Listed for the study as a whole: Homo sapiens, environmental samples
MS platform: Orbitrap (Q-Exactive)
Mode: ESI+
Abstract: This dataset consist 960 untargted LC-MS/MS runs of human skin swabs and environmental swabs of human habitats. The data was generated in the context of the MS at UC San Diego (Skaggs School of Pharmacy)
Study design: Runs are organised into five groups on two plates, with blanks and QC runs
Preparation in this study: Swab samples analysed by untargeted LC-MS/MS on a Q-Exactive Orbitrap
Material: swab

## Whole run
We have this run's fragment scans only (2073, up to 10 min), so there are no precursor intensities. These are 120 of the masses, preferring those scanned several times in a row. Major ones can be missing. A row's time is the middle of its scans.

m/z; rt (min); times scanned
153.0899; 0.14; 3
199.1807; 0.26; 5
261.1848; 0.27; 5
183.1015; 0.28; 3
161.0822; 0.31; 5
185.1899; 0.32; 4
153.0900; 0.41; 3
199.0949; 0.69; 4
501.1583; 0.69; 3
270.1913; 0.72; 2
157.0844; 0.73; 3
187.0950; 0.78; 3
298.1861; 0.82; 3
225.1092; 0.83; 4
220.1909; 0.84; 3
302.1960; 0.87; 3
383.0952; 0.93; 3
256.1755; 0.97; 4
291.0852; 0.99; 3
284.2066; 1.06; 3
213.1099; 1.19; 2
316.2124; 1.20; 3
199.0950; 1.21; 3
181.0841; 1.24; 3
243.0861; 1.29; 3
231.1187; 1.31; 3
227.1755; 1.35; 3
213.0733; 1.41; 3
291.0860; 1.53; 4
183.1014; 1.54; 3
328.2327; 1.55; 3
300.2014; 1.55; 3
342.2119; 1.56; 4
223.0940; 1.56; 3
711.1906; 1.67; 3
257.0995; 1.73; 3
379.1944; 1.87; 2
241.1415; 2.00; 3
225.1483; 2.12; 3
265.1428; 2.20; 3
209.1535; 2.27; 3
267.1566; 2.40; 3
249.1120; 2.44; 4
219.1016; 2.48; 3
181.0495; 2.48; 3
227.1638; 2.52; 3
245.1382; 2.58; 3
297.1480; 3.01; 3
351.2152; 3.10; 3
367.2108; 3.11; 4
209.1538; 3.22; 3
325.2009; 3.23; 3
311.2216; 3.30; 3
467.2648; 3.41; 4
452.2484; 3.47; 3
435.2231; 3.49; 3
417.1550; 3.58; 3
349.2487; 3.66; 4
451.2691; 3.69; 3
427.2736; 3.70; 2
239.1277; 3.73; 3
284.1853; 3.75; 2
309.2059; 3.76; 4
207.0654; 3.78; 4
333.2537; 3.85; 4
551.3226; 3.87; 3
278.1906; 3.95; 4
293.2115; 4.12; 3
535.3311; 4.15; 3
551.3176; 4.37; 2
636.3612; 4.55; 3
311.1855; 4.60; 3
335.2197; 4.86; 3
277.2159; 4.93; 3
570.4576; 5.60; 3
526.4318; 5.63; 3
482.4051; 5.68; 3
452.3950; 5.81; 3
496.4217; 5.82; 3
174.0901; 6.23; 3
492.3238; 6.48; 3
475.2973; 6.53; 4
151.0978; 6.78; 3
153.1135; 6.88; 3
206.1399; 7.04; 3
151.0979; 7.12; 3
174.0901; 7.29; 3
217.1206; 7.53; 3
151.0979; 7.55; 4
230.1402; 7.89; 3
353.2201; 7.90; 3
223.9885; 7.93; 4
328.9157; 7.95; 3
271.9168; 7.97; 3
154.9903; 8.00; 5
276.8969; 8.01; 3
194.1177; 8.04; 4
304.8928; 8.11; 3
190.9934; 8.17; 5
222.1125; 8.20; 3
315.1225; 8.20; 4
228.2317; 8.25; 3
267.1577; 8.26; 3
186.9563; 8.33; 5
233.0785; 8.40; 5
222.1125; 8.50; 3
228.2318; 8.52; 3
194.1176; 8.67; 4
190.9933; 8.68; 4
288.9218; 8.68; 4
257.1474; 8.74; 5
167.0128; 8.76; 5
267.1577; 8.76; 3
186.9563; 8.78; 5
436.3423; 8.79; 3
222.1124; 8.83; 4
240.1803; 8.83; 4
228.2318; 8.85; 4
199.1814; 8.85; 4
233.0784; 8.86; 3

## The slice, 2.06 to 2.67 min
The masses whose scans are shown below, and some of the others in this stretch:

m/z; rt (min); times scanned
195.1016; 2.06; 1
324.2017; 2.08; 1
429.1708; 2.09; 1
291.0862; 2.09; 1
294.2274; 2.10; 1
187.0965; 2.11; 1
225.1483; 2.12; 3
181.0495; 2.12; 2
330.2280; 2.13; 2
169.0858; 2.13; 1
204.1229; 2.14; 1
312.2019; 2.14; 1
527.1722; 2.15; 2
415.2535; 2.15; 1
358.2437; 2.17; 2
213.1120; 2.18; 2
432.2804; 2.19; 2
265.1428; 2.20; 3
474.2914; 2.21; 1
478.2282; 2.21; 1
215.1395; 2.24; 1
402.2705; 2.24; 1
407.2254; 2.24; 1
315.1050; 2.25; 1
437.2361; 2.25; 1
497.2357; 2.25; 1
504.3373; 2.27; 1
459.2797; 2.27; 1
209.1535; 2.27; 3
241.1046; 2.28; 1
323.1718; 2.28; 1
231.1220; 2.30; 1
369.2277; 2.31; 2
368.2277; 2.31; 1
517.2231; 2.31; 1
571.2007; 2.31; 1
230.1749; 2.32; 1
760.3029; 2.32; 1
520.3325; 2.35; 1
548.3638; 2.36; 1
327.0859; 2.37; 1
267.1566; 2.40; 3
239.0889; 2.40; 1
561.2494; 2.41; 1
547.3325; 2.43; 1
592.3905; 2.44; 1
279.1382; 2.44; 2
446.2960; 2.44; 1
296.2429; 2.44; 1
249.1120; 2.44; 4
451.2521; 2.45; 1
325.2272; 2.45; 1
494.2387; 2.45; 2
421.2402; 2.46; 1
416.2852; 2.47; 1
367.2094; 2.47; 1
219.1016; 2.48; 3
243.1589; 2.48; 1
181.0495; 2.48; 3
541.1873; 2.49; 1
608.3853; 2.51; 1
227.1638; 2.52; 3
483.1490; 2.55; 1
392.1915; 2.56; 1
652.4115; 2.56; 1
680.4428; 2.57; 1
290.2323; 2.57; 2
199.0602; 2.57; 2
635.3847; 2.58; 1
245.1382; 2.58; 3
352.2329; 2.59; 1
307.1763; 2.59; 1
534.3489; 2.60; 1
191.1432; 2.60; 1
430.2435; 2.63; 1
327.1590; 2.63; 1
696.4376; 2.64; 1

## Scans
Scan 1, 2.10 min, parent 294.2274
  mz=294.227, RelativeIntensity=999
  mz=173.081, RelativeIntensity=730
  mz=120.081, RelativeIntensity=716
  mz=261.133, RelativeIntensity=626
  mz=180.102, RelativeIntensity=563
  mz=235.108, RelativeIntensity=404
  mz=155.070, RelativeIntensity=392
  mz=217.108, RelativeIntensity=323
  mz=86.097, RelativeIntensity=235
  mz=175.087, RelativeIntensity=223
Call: Best ion formula, uncertain: C14H32NO5+. This ion alone may not settle the call. Much of the strong signal is not assigned to this ion.

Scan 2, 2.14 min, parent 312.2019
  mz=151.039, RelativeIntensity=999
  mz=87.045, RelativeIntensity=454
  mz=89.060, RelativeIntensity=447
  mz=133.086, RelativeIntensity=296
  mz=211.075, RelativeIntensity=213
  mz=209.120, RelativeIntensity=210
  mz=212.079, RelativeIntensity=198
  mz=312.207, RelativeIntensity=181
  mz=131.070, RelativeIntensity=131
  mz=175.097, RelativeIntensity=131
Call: Likely formula C13H26O7 ([M+NH4]+, ion C13H30NO7+).
Possible structures for C13H26O7 [M+NH4]+ (probability):
  0.23 COCCOCCOCCOCCOCCC(=O)OC
  0.04 OCCOCCOCCOCCOCCOCC1CO1
  0.73 none of these
Peak formulas, by exact mass:
  87.045: C4H7O2+
  89.060: C4H9O2+
  131.070: C6H11O3+
  151.039: C8H7O3+

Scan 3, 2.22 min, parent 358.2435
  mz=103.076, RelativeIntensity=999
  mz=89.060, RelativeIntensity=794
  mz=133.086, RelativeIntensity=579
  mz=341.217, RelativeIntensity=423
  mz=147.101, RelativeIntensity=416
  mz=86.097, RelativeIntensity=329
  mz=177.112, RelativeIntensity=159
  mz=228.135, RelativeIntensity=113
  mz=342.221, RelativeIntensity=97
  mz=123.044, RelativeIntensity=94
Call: Composition C15H36NO8+; not identified further. Class: Organooxygen compounds.
Peak formulas, by exact mass:
  89.060: C4H9O2+
  103.076: C5H11O2+
  123.044: C7H7O2+
  147.101: C7H15O3+
  177.112: C8H17O4+
  341.217: C15H33O8+ loss of NH3

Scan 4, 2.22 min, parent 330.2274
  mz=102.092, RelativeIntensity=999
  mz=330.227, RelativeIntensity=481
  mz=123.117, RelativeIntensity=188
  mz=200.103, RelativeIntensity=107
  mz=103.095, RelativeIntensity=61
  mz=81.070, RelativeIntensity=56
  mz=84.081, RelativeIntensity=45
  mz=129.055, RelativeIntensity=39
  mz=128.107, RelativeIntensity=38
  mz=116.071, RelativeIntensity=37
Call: Likely formula C17H31NO5 ([M+H]+, ion C17H32NO5+). Class: Fatty Acyls.
Possible structures for C17H31NO5 [M+H]+ (probability):
  0.20 CCOC(=O)CCC(=O)OC1CC(C)(C)N(CCO)C(C)(C)C1 (in silico)
  0.03 CCOC(=O)CCC(=O)OC(C)N1C(C)(C)CC(O)CC1(C)C
  0.77 none of these
Peak formulas, by exact mass:
  81.070: C6H9+
  84.081: C5H10N+
  102.092: C5H12NO+
  123.117: C9H15+
  330.227: C17H32NO5+ precursor

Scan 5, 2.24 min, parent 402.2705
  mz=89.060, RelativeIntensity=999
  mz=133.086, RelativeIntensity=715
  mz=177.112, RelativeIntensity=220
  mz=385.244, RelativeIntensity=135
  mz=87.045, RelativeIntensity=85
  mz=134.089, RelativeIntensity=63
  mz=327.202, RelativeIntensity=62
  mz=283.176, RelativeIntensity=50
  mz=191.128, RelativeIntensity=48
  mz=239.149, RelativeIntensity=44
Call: Likely formula C17H36O9 ([M+NH4]+, ion C17H40NO9+). Class: Organooxygen compounds.
Possible structures for C17H36O9 [M+NH4]+ (probability):
  0.10 COCCOCCOCCOCCOCCOCCOCCOCCO
  0.04 CC(O)COCCOCCOCCOCCOCCOCCOCCO
  0.03 OCCCOCCOCCOCCOCCOCCOCCOCCO (in silico)
  0.83 none of these
Peak formulas, by exact mass:
  87.045: C4H7O2+
  89.060: C4H9O2+
  177.112: C8H17O4+
  191.128: C9H19O4+
  239.149: C10H23O6+
  283.176: C12H27O7+
  327.202: C14H31O8+ loss of C3H9NO
  385.244: C17H37O9+ loss of NH3

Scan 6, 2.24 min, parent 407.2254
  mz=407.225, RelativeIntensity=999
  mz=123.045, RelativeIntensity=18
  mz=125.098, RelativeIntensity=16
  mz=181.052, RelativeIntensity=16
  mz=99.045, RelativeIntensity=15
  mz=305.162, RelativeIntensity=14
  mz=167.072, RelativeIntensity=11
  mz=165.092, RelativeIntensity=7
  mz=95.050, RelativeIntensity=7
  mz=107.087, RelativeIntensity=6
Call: Appears at about the same time as scan 5, and together they fit one molecule, C17H36O9, as [M+NH4]+ there and [M+Na]+ here. That would make the ion C17H36NaO9+.

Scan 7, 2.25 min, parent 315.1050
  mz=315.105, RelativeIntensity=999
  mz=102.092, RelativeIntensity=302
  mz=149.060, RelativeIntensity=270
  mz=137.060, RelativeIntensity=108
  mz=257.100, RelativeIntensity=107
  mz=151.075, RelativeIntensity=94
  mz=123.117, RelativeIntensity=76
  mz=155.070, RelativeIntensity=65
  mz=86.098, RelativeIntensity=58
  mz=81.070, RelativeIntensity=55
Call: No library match. Formula: undetermined. By mass alone: 102.092 C5H12NO+, 81.070 C6H9+.

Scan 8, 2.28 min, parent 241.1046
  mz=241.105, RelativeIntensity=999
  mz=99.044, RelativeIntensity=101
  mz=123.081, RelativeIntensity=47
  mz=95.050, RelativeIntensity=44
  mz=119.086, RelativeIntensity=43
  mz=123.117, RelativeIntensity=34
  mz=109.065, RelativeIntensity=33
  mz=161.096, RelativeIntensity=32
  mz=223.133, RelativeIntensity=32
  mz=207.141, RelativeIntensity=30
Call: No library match. Formula: undetermined. By mass alone: 99.044 C5H7O2+.

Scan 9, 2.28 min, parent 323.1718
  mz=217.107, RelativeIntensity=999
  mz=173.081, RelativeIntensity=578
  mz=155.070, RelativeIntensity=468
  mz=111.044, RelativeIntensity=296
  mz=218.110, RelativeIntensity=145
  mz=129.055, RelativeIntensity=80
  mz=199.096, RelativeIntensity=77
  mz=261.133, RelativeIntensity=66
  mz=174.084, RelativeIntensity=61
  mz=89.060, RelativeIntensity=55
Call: Composition C14H27O8+; not identified further.
Peak formulas, by exact mass:
  89.060: C4H9O2+
  111.044: C6H7O2+
  129.055: C6H9O3+
  155.070: C8H11O3+
  173.081: C8H13O4+
  217.107: C10H17O5+
  261.133: C12H21O6+ loss of C2H6O2

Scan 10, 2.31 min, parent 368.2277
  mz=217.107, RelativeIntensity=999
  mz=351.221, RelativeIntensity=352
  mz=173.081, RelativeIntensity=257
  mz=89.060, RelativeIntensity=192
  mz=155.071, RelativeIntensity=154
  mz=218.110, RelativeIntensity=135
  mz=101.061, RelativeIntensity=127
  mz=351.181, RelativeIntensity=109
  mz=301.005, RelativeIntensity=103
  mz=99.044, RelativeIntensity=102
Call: Best ion formula, uncertain: C16H34NO8+. This ion alone may not settle the call.

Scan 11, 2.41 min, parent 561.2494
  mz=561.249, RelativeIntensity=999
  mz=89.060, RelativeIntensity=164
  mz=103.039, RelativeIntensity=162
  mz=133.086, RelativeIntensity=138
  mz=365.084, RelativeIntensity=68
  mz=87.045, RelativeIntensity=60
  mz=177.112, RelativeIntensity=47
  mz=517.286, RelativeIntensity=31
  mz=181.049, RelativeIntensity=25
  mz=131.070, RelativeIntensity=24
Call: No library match. Formula: undetermined. By mass alone: 131.070 C6H11O3+, 103.039 C4H7O3+, 89.060 C4H9O2+, 87.045 C4H7O2+.

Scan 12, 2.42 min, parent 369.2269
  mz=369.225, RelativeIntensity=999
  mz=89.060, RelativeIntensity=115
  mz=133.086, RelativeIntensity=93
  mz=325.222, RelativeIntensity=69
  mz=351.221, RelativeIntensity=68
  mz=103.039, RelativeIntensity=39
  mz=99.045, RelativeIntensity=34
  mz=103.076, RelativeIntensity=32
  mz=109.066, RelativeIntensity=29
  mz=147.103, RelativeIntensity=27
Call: Best ion formula, uncertain: C18H34NaO6+. A better scan would help confirm this.

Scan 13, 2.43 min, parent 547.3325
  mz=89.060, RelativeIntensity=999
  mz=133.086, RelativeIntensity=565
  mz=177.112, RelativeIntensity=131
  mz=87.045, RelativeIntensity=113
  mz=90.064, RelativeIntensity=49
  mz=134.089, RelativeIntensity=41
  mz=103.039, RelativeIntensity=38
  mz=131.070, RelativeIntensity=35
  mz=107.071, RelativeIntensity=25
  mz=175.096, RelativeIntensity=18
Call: Likely dodecaethylene glycol, OCCOCCOCCOCCOCCOCCOCCOCCOCCOCCOCCOCCO (C24H50O13, [M+H]+).
Possible structures for C24H50O13 [M+H]+ (probability):
  0.84 dodecaethylene glycol, OCCOCCOCCOCCOCCOCCOCCOCCOCCOCCOCCOCCO
  0.16 none of these
Peak formulas, by exact mass:
  87.045: C4H7O2+
  89.060: C4H9O2+ (*CCOCCO)
  177.112: C8H17O4+ (*CCOCCOCCOCCO)

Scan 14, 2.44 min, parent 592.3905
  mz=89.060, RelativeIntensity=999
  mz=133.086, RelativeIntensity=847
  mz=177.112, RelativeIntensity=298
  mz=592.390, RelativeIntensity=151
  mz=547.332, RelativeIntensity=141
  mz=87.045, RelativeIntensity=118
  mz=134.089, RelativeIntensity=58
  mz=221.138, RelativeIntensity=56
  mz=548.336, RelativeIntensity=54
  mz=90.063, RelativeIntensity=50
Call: Likely formula C26H54O13 ([M+NH4]+, ion C26H58NO13+).
Possible structures for C26H54O13 [M+NH4]+ (probability):
  0.43 CCOCCOCCOCCOCCOCCOCCOCCOCCOCCOCCOCCOCCO
  0.05 OCCOCCOCCOCCOCCOCCCCOCCOCCOCCOCCOCCOCCO
  0.52 none of these
Peak formulas, by exact mass:
  87.045: C4H7O2+
  89.060: C4H9O2+
  177.112: C8H17O4+
  221.138: C10H21O5+
  547.332: C24H51O13+ loss of C2H7N
  592.390: C26H58NO13+ precursor

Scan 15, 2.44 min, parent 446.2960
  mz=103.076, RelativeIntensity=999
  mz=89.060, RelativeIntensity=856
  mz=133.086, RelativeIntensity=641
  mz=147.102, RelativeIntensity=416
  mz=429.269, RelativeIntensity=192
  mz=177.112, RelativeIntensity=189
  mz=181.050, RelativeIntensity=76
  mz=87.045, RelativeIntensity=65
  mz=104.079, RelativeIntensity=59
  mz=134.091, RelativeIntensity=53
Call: Likely nonaethylene glycol monomethyl ether, COCCOCCOCCOCCOCCOCCOCCOCCOCCO (C19H40O10, [M+NH4]+).
Possible structures for C19H40O10 [M+NH4]+ (probability):
  0.73 nonaethylene glycol monomethyl ether, COCCOCCOCCOCCOCCOCCOCCOCCOCCO
  0.27 none of these
Peak formulas, by exact mass:
  87.045: C4H7O2+
  89.060: C4H9O2+
  103.076: C5H11O2+ (*CCOCCOC)
  147.102: C7H15O3+ (*CCOCCOCCOC)
  177.112: C8H17O4+
  181.050: C9H9O4+
  429.269: C19H41O10+ loss of NH3

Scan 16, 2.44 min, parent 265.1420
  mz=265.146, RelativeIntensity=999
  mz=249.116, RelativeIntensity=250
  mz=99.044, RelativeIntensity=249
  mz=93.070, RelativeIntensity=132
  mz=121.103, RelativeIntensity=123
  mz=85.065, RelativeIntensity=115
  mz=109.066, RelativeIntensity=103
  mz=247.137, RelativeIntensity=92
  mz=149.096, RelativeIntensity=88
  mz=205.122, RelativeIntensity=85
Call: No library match. Formula: undetermined. Losses from the precursor: C2H4O2 to 205.122. By mass alone: 99.044 C5H7O2+, 93.070 C7H9+, 85.065 C5H9O+.

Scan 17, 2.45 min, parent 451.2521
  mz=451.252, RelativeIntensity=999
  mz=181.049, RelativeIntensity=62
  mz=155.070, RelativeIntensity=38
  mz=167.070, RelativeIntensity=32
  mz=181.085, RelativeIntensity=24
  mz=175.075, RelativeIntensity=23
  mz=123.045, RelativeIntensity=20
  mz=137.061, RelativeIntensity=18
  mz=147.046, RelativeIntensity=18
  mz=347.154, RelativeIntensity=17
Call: Appears at about the same time as scan 15, and together they fit one molecule, C19H40O10, as [M+NH4]+ there and [M+Na]+ here. The ion is then C19H40NaO10+.

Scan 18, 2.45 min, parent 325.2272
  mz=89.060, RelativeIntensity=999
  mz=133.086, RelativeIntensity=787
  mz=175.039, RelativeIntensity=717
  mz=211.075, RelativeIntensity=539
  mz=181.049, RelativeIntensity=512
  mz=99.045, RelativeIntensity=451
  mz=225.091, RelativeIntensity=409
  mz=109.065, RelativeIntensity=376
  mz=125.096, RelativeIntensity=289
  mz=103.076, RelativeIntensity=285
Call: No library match. Formula: undetermined. By mass alone: 109.065 C7H9O+, 103.076 C5H11O2+, 99.045 C5H7O2+, 89.060 C4H9O2+.

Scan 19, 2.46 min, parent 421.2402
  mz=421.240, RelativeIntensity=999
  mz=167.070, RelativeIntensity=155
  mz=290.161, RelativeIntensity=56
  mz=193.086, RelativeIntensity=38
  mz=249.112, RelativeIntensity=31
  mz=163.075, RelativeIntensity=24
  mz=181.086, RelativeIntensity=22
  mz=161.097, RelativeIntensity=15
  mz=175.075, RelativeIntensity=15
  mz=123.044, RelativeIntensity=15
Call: Likely formula C18H38O9 ([M+Na]+, ion C18H38NaO9+). This ion alone may not settle the call.
Peak formulas, by exact mass:
  123.044: C7H7O2+
  161.097: C11H13O+
  163.075: C10H11O2+
  167.070: C9H11O3+
  175.075: C11H11O2+
  181.086: C10H13O3+
  193.086: C11H13O3+
  421.240: C18H38NaO9+ precursor

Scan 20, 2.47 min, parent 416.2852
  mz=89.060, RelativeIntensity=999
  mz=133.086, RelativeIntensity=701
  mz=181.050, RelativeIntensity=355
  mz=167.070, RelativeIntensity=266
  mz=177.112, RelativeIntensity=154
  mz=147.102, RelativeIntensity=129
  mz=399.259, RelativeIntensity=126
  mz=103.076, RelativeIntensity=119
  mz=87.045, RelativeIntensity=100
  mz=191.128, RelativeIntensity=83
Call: Appears at about the same time as scan 19, and the two masses fit one molecule, C18H38O9, as [M+Na]+ there and [M+NH4]+ here. The ion is then C18H42NO9+.
Peak formulas, by exact mass:
  87.045: C4H7O2+
  89.060: C4H9O2+
  103.076: C5H11O2+
  147.102: C7H15O3+
  167.070: C9H11O3+
  177.112: C8H17O4+
  181.050: C9H9O4+
  191.128: C9H19O4+
  399.259: C18H39O9+ loss of NH3

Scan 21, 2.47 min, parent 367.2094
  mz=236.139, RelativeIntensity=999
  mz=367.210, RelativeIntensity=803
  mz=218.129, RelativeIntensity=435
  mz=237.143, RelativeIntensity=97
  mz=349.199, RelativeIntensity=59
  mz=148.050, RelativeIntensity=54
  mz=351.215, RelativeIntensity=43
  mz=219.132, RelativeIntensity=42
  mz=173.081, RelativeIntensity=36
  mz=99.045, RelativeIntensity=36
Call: [M+Na]+ of C18H32O6; a weak lead is delta14-9-PhytoF, CCC(O)C=CC(O)C1CC(O)C(CCCCCCCC(=O)O)O1 or something close to it. A better scan would help confirm this.
Possible structures for C18H32O6 [M+Na]+ (probability):
  0.13 delta14-9-PhytoF, CCC(O)C=CC(O)C1CC(O)C(CCCCCCCC(=O)O)O1
  0.06 delta10-13-PhytoF, CCC1OC(C(O)C=CC(O)CCCCCCCC(=O)O)CC1O
  0.06 delta14-10-PhytoF, CCC(O)C=CC1OC(C(O)CCCCCCCC(=O)O)CC1O
  0.05 FA 18:2+4O, CCC(O)C1CC(O)C(C=CC(O)CCCCCCCC(=O)O)O1
  0.04 CCC(O)C1CC(O)C(CC=CCC(O)CCCCCC(=O)O)O1
  0.66 none of these
Peak formulas, by exact mass:
  349.199: C18H30NaO5+ loss of H2O
  367.210: C18H32NaO6+ precursor

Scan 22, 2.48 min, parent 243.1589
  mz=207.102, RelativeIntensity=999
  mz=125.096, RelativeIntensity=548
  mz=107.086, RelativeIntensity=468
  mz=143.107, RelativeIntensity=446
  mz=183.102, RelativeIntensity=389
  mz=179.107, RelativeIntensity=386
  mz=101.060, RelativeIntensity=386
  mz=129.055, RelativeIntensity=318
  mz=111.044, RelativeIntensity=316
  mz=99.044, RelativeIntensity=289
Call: Likely formula C13H22O4 ([M+H]+, ion C13H23O4+).
Peak formulas, by exact mass:
  99.044: C5H7O2+
  101.060: C5H9O2+
  107.086: C8H11+
  111.044: C6H7O2+
  125.096: C8H13O+
  129.055: C6H9O3+
  143.107: C8H15O2+
  179.107: C11H15O2+
  183.102: C10H15O3+ loss of C3H8O

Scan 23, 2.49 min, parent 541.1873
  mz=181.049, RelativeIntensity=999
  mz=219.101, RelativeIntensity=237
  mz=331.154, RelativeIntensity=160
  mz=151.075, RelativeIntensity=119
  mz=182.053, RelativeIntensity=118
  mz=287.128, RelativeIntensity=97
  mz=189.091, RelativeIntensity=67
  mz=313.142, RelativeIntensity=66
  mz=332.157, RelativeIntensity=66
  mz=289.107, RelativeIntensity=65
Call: Best ion formula, uncertain: C23H34NaO13+. A better scan would help confirm this.
Peak formulas, by exact mass:
  151.075: C9H11O2+
  181.049: C9H9O4+
  189.091: C12H13O2+
  219.101: C13H15O3+
  287.128: C17H19O4+
  289.107: C16H17O5+
  313.142: C17H22NaO4+

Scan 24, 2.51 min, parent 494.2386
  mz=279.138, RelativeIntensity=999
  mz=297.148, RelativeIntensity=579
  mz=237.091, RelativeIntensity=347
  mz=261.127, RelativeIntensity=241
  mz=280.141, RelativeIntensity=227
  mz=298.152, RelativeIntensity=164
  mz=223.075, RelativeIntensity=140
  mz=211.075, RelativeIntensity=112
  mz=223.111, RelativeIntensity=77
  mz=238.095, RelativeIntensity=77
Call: Composition C25H36NO9+; not identified further.
Peak formulas, by exact mass:
  211.075: C14H11O2+
  223.075: C15H11O2+
  223.111: C16H15O+
  237.091: C16H13O2+
  261.127: C19H17O+
  297.148: C19H21O3+

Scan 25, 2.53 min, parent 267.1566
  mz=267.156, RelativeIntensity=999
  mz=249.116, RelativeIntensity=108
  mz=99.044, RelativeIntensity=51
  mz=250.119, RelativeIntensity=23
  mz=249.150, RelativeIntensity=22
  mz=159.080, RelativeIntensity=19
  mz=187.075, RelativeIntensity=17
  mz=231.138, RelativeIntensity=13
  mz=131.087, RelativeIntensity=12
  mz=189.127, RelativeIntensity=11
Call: Composition C13H24NaO4+; not identified further. This ion alone may not settle the call.

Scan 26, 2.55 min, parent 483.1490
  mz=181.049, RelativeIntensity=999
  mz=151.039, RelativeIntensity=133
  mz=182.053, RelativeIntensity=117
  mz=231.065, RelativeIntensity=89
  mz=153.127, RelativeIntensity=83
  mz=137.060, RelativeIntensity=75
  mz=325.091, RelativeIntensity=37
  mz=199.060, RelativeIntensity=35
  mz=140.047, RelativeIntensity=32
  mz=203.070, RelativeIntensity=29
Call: Likely formula C22H26O12 ([M+H]+, ion C22H27O12+).
Possible structures for C22H26O12 [M+H]+ (probability):
  0.13 COc1cc(OC2OC(COC(=O)c3cc(OC)c(O)c(OC)c3)C(O)C(O)C2O)ccc1O
  0.07 4-Hydroxy-2-methoxyphenol 1-O-(6-O-syringoyl)glucoside, COc1cc(O)ccc1OC1OC(COC(=O)c2cc(OC)c(O)c(OC)c2)C(O)C(O)C1O
  0.80 none of these
Peak formulas, by exact mass:
  137.060: C8H9O2+
  151.039: C8H7O3+
  153.127: C10H17O+
  181.049: C9H9O4+
  231.065: C13H11O4+

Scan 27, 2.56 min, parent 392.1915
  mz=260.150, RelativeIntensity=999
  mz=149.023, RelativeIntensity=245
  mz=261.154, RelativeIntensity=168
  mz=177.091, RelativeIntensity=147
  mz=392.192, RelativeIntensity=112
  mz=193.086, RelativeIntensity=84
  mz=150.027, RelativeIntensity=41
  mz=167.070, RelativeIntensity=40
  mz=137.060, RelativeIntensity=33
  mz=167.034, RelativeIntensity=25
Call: Likely magnesium adduct ion: MgC16H33N2O5Cl+.

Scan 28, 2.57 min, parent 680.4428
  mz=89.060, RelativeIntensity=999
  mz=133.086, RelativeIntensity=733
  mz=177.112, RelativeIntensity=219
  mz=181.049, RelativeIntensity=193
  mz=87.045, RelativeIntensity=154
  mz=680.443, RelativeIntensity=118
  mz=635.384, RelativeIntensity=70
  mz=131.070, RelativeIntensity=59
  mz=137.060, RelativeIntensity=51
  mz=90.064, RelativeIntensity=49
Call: Likely formula C30H62O15 ([M+NH4]+, ion C30H66NO15+). Class: Organooxygen compounds.
Possible structures for C30H62O15 [M+NH4]+ (probability):
  0.43 CCOCCOCCOCCOCCOCCOCCOCCOCCOCCOCCOCCOCCOCCOCCO
  0.17 OCCOCCOCCOCCOCCOCCOCCCCOCCOCCOCCOCCOCCOCCOCCO
  0.40 none of these
Peak formulas, by exact mass:
  87.045: C4H7O2+
  89.060: C4H9O2+
  131.070: C6H11O3+
  137.060: C8H9O2+
  177.112: C8H17O4+
  181.049: C9H9O4+
  635.384: C28H59O15+ loss of C2H7N
  680.443: C30H66NO15+ precursor

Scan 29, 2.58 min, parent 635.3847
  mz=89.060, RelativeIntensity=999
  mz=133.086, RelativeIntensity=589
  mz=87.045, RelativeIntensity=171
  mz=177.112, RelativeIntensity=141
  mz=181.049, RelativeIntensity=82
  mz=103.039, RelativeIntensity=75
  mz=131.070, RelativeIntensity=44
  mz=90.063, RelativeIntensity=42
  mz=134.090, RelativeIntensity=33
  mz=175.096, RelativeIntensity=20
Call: Likely HO-PEG14-OH, OCCOCCOCCOCCOCCOCCOCCOCCOCCOCCOCCOCCOCCOCCO (C28H58O15, [M+H]+). Class: Organooxygen compounds.
Possible structures for C28H58O15 [M+H]+ (probability):
  0.83 HO-PEG14-OH, OCCOCCOCCOCCOCCOCCOCCOCCOCCOCCOCCOCCOCCOCCO
  0.17 none of these
Peak formulas, by exact mass:
  87.045: C4H7O2+
  89.060: C4H9O2+ (*CCOCCO)
  103.039: C4H7O3+
  131.070: C6H11O3+
  177.112: C8H17O4+ (*CCOCCOCCOCCO)
  181.049: C9H9O4+

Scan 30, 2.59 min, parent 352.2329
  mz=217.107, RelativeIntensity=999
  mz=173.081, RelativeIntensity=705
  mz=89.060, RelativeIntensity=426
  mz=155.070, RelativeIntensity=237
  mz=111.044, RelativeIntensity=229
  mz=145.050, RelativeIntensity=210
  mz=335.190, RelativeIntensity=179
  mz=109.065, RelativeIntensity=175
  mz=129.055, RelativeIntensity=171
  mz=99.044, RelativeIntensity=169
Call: Likely formula C16H30O7 ([M+NH4]+, ion C16H34NO7+). A better scan would help confirm this.
Peak formulas, by exact mass:
  89.060: C4H9O2+
  99.044: C5H7O2+
  109.065: C7H9O+
  111.044: C6H7O2+
  129.055: C6H9O3+
  145.050: C6H9O4+
  155.070: C8H11O3+
  173.081: C8H13O4+

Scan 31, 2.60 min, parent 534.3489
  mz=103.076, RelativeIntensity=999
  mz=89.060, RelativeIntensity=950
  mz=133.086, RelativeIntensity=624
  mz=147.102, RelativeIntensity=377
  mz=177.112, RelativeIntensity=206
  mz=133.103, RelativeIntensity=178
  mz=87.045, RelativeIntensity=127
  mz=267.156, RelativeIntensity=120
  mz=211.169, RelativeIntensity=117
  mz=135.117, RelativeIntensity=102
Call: Likely COCCOCCOCCOCCOCCOCCOCCOCCOCCOCCOCCO (C23H48O12, [M+NH4]+).
Possible structures for C23H48O12 [M+NH4]+ (probability):
  0.74 COCCOCCOCCOCCOCCOCCOCCOCCOCCOCCOCCO
  0.26 none of these
Peak formulas, by exact mass:
  87.045: C4H7O2+
  89.060: C4H9O2+
  103.076: C5H11O2+ (*CCOCCOC)
  135.117: C10H15+
  147.102: C7H15O3+ (*CCOCCOCCOC)
  177.112: C8H17O4+
  211.169: C13H23O2+

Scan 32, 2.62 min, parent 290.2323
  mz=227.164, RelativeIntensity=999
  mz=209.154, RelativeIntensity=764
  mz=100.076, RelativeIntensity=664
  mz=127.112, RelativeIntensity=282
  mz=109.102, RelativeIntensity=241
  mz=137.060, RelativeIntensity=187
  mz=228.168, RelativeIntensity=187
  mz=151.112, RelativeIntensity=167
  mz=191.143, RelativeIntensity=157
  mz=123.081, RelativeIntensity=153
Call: Best ion formula, uncertain: C15H32NO4+.
Peak formulas, by exact mass:
  109.102: C8H13+
  123.081: C8H11O+
  127.112: C8H15O+
  137.060: C8H9O2+
  151.112: C10H15O+
  191.143: C13H19O+
  209.154: C13H21O2+
  227.164: C13H23O3+

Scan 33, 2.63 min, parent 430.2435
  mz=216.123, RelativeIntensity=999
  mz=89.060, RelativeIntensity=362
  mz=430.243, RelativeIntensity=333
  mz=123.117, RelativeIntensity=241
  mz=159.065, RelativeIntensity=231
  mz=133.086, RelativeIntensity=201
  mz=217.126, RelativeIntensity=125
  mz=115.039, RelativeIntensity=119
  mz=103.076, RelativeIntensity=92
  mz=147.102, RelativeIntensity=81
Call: Tentatively COC(=O)CCC(=O)OCCN1C(C)(C)CC(OC(=O)CCC(=O)OC)CC1(C)C (C21H35NO8, [M+H]+).
Possible structures for C21H35NO8 [M+H]+ (probability):
  0.64 COC(=O)CCC(=O)OCCN1C(C)(C)CC(OC(=O)CCC(=O)OC)CC1(C)C
  0.36 none of these
Peak formulas, by exact mass:
  89.060: C4H9O2+
  103.076: C5H11O2+
  115.039: C5H7O3+
  123.117: C9H15+
  147.102: C7H15O3+
  159.065: C7H11O4+
  216.123: C10H18NO4+
  430.243: C21H36NO8+ precursor

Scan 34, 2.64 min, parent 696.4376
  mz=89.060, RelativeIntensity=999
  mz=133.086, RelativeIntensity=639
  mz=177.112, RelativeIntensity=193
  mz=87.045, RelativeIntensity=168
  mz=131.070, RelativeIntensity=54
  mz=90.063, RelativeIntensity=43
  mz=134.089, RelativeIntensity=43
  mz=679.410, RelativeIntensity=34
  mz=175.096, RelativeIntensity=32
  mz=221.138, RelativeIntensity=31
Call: Likely HO-PEG15-OH, OCCOCCOCCOCCOCCOCCOCCOCCOCCOCCOCCOCCOCCOCCOCCO (C30H62O16, [M+NH4]+). Class: Organooxygen compounds.
Possible structures for C30H62O16 [M+NH4]+ (probability):
  0.89 HO-PEG15-OH, OCCOCCOCCOCCOCCOCCOCCOCCOCCOCCOCCOCCOCCOCCOCCO
  0.11 none of these
Peak formulas, by exact mass:
  87.045: C4H7O2+
  89.060: C4H9O2+ (*CCOCCO)
  131.070: C6H11O3+
  177.112: C8H17O4+ (*CCOCCOCCOCCO)

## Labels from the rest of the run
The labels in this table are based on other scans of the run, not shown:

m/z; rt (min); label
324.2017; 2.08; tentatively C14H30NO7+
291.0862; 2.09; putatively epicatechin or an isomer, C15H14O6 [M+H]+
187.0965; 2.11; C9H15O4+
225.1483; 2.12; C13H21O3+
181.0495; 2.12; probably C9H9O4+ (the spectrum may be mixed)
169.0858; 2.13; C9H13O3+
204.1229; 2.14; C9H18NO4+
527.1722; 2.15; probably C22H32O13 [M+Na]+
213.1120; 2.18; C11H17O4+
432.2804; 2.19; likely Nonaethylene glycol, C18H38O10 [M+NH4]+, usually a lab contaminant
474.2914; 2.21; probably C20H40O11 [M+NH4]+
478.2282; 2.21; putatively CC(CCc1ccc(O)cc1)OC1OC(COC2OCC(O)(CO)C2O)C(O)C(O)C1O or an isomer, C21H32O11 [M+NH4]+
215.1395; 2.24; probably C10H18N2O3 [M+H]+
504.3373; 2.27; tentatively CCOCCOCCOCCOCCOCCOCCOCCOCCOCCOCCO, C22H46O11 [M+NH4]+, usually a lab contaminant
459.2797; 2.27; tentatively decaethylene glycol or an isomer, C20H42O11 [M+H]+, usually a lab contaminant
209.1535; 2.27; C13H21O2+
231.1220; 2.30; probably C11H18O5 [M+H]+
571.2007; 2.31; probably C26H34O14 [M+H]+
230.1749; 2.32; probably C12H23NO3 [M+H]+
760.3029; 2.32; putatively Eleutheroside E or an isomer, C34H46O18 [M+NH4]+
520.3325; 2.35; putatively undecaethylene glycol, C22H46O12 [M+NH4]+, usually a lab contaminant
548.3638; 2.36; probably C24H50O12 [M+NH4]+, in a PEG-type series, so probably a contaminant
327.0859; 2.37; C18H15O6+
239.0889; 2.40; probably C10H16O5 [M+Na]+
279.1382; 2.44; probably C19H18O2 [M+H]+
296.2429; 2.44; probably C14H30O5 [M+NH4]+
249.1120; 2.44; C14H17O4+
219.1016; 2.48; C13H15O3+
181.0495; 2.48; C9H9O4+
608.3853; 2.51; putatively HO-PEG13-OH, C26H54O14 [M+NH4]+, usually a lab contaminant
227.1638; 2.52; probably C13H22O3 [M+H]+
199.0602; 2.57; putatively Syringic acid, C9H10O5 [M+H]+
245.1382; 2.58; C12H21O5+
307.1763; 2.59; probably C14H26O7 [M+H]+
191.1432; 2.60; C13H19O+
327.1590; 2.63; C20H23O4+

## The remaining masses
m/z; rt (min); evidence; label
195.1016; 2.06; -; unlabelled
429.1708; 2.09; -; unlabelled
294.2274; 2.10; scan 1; tentatively C14H32NO5+ (the spectrum may be mixed)
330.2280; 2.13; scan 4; probably C17H31NO5 [M+H]+
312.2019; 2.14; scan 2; probably C13H26O7 [M+NH4]+
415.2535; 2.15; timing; probably [M+H]+ of the molecule that gives 432.2804 (likely Nonaethylene glycol), usually a lab contaminant
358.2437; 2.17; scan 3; C15H36NO8+, in a PEG-type series, so probably a contaminant
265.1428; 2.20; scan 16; unlabelled
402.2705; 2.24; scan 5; probably C17H36O9 [M+NH4]+, in a PEG-type series, so probably a contaminant
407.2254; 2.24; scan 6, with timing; probably [M+Na]+ of the molecule that gives 402.2705 (C17H36O9), in a PEG-type series, so probably a contaminant
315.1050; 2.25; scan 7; unlabelled
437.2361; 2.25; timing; probably [M+Na]+ of the molecule that gives 432.2804 (likely Nonaethylene glycol), usually a lab contaminant
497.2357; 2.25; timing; probably [M+K]+ of the molecule that gives 459.2797 (tentatively decaethylene glycol or an isomer), usually a lab contaminant
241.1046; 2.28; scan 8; unlabelled
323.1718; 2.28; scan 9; C14H27O8+
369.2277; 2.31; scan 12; tentatively C18H34NaO6+
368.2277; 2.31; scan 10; tentatively C16H34NO8+
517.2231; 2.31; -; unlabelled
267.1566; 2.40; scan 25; probably C13H24NaO4+
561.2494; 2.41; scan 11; unlabelled
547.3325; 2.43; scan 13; likely dodecaethylene glycol, C24H50O13 [M+H]+, usually a lab contaminant
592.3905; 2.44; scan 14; probably C26H54O13 [M+NH4]+, in a PEG-type series, so probably a contaminant
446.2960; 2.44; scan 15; likely nonaethylene glycol monomethyl ether, C19H40O10 [M+NH4]+, usually a lab contaminant
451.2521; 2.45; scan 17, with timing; probably [M+Na]+ of the molecule that gives 446.2960 (likely nonaethylene glycol monomethyl ether), usually a lab contaminant
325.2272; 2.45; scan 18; unlabelled
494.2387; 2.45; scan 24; C25H36NO9+
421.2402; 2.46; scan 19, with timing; probably [M+Na]+ of the molecule that gives 416.2852 (C18H38O9)
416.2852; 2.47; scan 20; probably C18H38O9 [M+NH4]+
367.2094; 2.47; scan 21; tentatively delta14-9-PhytoF or an isomer, C18H32O6 [M+Na]+
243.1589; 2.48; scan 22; probably C13H22O4 [M+H]+
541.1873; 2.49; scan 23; tentatively C23H34NaO13+
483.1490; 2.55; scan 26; probably C22H26O12 [M+H]+
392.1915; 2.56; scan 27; probably a magnesium adduct ion
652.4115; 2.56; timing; probably [M+NH4]+ of the molecule that gives 635.3847 (likely HO-PEG14-OH), usually a lab contaminant
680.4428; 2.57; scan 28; probably C30H62O15 [M+NH4]+, in a PEG-type series, so probably a contaminant
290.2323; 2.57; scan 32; tentatively C15H32NO4+
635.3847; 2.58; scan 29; likely HO-PEG14-OH, C28H58O15 [M+H]+, usually a lab contaminant
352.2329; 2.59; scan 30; probably C16H30O7 [M+NH4]+
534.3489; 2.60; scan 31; likely COCCOCCOCCOCCOCCOCCOCCOCCOCCOCCOCCO, C23H48O12 [M+NH4]+, usually a lab contaminant
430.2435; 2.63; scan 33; tentatively COC(=O)CCC(=O)OCCN1C(C)(C)CC(OC(=O)CCC(=O)OC)CC1(C)C, C21H35NO8 [M+H]+, usually a lab contaminant
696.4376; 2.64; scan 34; likely HO-PEG15-OH, C30H62O16 [M+NH4]+, usually a lab contaminant

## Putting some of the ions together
- At 2.19 min, 3 masses probably come from one molecule, likely Nonaethylene glycol (C18H38O10), usually a lab contaminant: 432.2804 [M+NH4]+, 415.2535 [M+H]+ and 437.2361 [M+Na]+.
- At 2.24 min, 2 masses probably come from one molecule, C17H36O9, in a PEG-type series, so probably a contaminant: 402.2705 [M+NH4]+ and 407.2254 [M+Na]+.
- At 2.27 min, 2 masses probably come from one molecule, tentatively decaethylene glycol or an isomer (C20H42O11), usually a lab contaminant: 459.2797 [M+H]+ and 497.2357 [M+K]+.
- At 2.44 min, 2 masses probably come from one molecule, likely nonaethylene glycol monomethyl ether (C19H40O10), usually a lab contaminant: 446.2960 [M+NH4]+ and 451.2521 [M+Na]+.
- At 2.47 min, 2 masses probably come from one molecule, C18H38O9: 416.2852 [M+NH4]+ and 421.2402 [M+Na]+.
- At 2.58 min, 2 masses probably come from one molecule, likely HO-PEG14-OH (C28H58O15), usually a lab contaminant: 635.3847 [M+H]+ and 652.4115 [M+NH4]+.